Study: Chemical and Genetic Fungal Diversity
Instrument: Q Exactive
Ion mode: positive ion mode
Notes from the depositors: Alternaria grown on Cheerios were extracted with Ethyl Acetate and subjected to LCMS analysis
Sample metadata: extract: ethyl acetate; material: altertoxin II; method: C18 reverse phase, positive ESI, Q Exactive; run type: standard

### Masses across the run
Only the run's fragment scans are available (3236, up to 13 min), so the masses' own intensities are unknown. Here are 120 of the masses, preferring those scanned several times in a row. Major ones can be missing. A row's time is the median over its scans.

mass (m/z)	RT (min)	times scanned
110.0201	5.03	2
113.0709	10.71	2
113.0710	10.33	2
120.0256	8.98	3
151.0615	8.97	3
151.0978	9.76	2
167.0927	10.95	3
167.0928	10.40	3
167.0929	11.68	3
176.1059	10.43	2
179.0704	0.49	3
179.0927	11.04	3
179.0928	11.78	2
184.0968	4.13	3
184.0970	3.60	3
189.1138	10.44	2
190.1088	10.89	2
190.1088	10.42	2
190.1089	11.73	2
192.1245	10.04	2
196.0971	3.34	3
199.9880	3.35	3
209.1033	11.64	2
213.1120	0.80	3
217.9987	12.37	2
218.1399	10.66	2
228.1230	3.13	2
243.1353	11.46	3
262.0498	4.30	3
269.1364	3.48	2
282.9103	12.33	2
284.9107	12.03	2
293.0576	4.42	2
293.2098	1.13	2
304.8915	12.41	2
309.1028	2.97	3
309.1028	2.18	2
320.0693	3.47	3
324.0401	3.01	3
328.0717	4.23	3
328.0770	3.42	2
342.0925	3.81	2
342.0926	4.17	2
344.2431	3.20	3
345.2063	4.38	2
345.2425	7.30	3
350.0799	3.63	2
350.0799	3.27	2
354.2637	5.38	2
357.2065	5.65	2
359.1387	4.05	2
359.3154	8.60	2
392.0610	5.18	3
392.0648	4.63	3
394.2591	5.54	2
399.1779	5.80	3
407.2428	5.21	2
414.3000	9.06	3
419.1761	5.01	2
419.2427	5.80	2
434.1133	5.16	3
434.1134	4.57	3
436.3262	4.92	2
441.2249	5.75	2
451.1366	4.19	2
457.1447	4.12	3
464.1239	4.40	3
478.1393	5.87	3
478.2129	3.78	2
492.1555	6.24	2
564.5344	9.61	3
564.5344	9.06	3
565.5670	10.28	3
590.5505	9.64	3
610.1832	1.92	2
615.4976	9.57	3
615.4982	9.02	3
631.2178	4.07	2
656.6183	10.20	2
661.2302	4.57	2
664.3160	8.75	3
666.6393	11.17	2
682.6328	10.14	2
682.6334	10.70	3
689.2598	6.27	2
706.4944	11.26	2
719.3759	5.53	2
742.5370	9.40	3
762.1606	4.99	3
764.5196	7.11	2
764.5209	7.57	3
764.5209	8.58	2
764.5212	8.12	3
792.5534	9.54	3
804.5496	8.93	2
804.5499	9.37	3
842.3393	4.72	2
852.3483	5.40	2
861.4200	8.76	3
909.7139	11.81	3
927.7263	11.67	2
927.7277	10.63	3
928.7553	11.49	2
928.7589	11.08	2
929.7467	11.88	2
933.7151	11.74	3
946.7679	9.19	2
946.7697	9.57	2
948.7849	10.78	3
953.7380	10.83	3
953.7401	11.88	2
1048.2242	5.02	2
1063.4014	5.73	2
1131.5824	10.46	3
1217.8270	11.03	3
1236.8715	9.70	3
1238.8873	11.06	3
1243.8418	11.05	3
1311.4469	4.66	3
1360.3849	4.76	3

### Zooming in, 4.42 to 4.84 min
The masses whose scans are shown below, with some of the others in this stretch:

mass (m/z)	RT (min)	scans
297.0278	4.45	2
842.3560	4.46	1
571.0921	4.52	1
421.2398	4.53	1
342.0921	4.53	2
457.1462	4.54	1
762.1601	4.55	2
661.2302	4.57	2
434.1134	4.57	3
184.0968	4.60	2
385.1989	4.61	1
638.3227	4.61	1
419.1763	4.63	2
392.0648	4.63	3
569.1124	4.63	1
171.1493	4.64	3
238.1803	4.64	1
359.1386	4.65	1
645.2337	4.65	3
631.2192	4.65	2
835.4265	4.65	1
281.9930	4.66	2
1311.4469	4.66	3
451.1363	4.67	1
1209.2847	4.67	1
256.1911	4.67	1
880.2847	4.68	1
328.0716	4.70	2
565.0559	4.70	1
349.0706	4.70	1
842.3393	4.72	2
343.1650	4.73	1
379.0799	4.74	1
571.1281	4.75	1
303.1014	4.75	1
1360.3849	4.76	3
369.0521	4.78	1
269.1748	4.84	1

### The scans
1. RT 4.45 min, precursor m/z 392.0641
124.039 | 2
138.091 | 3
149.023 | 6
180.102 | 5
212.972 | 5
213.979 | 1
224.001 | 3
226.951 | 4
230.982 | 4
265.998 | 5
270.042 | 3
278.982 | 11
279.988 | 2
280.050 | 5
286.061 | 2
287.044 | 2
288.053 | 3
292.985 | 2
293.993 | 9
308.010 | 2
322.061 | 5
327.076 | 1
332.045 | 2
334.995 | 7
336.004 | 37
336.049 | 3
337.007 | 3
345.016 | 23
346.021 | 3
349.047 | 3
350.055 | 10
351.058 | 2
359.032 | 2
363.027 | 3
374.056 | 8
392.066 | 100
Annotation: Fragments with one fitting formula: 138.091 C8H12NO+, 124.039 C6H6NO2+.

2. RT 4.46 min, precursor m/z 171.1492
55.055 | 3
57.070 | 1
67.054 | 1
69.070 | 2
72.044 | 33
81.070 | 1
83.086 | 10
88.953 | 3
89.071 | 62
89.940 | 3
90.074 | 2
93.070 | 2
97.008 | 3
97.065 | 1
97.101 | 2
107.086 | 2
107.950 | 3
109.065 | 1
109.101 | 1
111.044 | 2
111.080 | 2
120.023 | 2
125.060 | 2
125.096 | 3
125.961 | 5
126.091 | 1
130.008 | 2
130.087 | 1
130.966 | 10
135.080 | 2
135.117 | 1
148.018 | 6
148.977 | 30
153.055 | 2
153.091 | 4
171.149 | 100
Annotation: Fragments: 89.071 C3H9N2O+, 72.044 C3H6NO+. Ion C9H19N2O+, likely [M+H]+ of C9H18N2O; structure open. (p = 0.87).
Candidates for C9H18N2O [M+H]+, with the chance of each:
- 3-Cyclohexyl-1,1-dimethylurea, CN(C)C(=O)NC1CCCCC1, p=0.48
- none of these, p=0.52

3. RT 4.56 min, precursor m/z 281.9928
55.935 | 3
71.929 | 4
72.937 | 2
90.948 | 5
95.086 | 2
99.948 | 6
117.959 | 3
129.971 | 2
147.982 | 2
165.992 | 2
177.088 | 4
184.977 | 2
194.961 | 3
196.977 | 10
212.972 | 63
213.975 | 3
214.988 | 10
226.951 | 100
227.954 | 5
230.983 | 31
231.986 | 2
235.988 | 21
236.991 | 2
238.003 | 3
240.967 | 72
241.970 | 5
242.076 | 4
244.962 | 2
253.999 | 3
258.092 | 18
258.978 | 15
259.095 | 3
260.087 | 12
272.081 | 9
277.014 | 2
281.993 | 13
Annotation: Likely inorganic or metal-containing ion. (p = 0.80)

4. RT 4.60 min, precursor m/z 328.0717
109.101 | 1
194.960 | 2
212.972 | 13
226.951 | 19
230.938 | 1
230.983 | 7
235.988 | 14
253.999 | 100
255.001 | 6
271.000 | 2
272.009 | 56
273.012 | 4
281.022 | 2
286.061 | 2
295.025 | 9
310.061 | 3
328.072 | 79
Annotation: Likely iron adduct ion: FeC12H20N2O5+. (p = 0.50)

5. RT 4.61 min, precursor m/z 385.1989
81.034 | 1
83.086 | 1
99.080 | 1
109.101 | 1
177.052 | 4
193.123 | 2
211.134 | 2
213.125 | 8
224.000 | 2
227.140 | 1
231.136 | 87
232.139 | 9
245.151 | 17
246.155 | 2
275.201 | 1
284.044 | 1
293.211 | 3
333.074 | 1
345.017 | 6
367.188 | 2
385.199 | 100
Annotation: Ion C21H30NaO5+, likely [M+Na]+ of C21H30O5; structure open. (p = 0.88)

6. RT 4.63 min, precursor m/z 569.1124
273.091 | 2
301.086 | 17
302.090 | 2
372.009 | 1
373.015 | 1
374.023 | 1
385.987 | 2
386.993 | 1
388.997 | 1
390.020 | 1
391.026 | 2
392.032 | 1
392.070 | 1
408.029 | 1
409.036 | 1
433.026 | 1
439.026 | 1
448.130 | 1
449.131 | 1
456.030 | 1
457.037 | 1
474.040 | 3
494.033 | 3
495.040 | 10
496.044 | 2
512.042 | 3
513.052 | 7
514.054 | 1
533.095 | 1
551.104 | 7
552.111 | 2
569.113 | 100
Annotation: Ranked ion formulas (unconfirmed): C29H21N4O7S+, score 0.27.

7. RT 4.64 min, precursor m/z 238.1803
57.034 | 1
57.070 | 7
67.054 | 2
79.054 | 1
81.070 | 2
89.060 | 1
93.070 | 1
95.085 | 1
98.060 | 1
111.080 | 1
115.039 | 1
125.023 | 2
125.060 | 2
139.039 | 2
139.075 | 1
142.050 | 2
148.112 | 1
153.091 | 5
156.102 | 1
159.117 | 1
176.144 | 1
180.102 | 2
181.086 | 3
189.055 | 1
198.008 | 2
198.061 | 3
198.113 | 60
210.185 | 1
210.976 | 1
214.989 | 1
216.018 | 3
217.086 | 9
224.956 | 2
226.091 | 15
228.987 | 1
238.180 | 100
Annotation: Ion formula C14H24NO2+; adduct and structure open. A better scan would help confirm this.

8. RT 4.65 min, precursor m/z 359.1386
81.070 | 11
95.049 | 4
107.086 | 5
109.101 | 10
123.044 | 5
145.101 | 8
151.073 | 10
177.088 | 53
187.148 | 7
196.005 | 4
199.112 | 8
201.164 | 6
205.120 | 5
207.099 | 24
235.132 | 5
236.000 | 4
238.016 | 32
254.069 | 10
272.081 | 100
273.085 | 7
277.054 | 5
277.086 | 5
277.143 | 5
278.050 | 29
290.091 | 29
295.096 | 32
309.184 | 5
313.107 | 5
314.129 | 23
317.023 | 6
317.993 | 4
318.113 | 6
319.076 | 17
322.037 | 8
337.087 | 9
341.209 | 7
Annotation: Fragments with one fitting formula: 145.101 C11H13+, 109.101 C8H13+, 81.070 C6H9+.

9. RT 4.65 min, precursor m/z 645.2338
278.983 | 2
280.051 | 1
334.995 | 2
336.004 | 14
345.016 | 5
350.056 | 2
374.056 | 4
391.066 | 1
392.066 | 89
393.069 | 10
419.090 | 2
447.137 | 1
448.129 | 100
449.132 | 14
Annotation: Best ion formula, uncertain: C33H39O13+. What was isolated is the M+2 isotope of that ion.

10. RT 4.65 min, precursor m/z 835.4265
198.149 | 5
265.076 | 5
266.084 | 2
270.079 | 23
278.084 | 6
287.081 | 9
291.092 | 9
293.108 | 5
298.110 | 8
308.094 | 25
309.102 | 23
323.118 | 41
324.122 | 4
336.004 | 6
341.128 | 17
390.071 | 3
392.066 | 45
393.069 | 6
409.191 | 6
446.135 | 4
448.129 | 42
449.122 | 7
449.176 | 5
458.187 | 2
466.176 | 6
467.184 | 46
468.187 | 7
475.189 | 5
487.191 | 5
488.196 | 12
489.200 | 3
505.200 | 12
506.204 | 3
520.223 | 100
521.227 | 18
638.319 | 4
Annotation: Best ion formula, uncertain: C30H60N12NaO14+. This ion alone may not settle the call. (p = 0.64)

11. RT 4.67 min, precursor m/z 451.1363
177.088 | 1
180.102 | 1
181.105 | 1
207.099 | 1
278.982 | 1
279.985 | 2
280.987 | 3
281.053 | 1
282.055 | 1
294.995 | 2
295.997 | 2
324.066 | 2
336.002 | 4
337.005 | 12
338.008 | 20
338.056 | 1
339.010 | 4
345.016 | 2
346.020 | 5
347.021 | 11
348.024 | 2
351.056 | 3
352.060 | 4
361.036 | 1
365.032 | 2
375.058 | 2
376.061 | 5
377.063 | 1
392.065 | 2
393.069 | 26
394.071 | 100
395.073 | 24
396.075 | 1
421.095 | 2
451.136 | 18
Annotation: Ion formula C23H24NaO8+; adduct and structure open. This ion alone may not settle the call. Much of the strong signal is not assigned to this ion.

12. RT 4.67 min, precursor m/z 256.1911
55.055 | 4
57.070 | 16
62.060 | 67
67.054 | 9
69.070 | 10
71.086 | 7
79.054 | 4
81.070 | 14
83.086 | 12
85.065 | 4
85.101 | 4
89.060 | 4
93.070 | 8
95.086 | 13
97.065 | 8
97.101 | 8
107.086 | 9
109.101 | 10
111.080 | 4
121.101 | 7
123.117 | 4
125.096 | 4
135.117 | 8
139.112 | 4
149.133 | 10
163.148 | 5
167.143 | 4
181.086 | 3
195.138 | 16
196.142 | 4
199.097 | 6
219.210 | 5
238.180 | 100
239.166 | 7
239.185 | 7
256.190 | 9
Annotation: Tentatively the lipid NAE 12:2;O (C14H25NO3, [M+H]+). (p = 0.52)

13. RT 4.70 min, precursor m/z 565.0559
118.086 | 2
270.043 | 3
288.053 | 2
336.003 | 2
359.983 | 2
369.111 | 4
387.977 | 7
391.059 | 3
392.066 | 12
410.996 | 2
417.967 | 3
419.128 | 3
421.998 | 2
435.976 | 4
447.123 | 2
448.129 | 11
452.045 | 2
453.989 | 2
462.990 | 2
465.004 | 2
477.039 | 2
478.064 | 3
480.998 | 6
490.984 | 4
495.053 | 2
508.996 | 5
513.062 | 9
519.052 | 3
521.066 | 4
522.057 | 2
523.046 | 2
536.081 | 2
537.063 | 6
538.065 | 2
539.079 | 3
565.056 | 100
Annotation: Neutral losses: C2H2O to 523.046, CO2 to 521.066. Fragments with one fitting formula: 118.086 C5H12NO2+.

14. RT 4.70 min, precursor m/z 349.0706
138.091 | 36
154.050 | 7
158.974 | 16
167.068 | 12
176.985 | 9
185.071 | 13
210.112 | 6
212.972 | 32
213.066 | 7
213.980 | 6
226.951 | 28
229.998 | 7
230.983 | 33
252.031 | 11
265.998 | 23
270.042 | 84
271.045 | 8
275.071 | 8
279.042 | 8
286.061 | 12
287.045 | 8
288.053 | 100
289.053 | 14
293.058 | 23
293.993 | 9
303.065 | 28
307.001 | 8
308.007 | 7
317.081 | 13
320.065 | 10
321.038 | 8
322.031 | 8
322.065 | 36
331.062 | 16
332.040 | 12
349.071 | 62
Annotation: Ion formula C20H13O6+; adduct and structure open. A better scan would help confirm this. Much of the strong signal is not assigned to this ion.

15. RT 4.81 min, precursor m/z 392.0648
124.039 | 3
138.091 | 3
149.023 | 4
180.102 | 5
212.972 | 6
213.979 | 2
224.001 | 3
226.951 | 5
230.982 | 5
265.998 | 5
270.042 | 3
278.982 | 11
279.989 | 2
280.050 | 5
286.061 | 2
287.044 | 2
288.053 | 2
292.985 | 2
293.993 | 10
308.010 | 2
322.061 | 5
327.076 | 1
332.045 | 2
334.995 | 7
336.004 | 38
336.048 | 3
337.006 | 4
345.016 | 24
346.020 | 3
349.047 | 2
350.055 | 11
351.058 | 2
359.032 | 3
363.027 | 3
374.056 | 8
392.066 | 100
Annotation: Ranked ion formulas (unconfirmed): C14H20NO8P2+, score 0.42. Neutral losses: C2H2O to 350.055. Fragments with one fitting formula: 138.091 C8H12NO+, 124.039 C6H6NO2+.

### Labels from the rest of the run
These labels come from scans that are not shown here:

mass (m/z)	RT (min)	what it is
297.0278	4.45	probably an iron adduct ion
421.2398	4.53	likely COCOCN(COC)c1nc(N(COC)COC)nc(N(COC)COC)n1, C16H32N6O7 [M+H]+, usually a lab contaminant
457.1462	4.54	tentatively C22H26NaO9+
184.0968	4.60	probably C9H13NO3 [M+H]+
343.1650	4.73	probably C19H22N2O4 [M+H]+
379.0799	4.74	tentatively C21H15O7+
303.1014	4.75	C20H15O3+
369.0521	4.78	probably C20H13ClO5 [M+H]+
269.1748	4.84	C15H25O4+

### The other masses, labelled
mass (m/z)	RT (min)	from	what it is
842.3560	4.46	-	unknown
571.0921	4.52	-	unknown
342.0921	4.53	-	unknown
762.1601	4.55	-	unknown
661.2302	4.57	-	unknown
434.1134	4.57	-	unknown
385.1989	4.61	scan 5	probably C21H30O5 [M+Na]+
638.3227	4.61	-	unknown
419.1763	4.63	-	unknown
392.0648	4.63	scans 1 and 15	unknown
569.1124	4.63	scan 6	unknown
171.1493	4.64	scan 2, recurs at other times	probably C9H18N2O [M+H]+ (perhaps background, or a peak's tail)
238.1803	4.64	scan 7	probably C14H24NO2+
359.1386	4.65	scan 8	unknown
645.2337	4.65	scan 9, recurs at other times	perhaps an isotope peak of C33H39O13+ (perhaps background, or a peak's tail)
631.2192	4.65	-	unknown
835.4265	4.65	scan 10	tentatively C30H60N12NaO14+
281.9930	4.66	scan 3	probably an inorganic or metal-containing ion
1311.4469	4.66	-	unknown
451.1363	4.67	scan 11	probably C23H24NaO8+ (the spectrum may be mixed)
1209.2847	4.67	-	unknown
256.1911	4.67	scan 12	tentatively NAE 12:2;O, C14H25NO3 [M+H]+
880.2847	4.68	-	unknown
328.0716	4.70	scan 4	probably an iron adduct ion
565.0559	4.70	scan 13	unknown
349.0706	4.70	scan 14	probably C20H13O6+ (the spectrum may be mixed)
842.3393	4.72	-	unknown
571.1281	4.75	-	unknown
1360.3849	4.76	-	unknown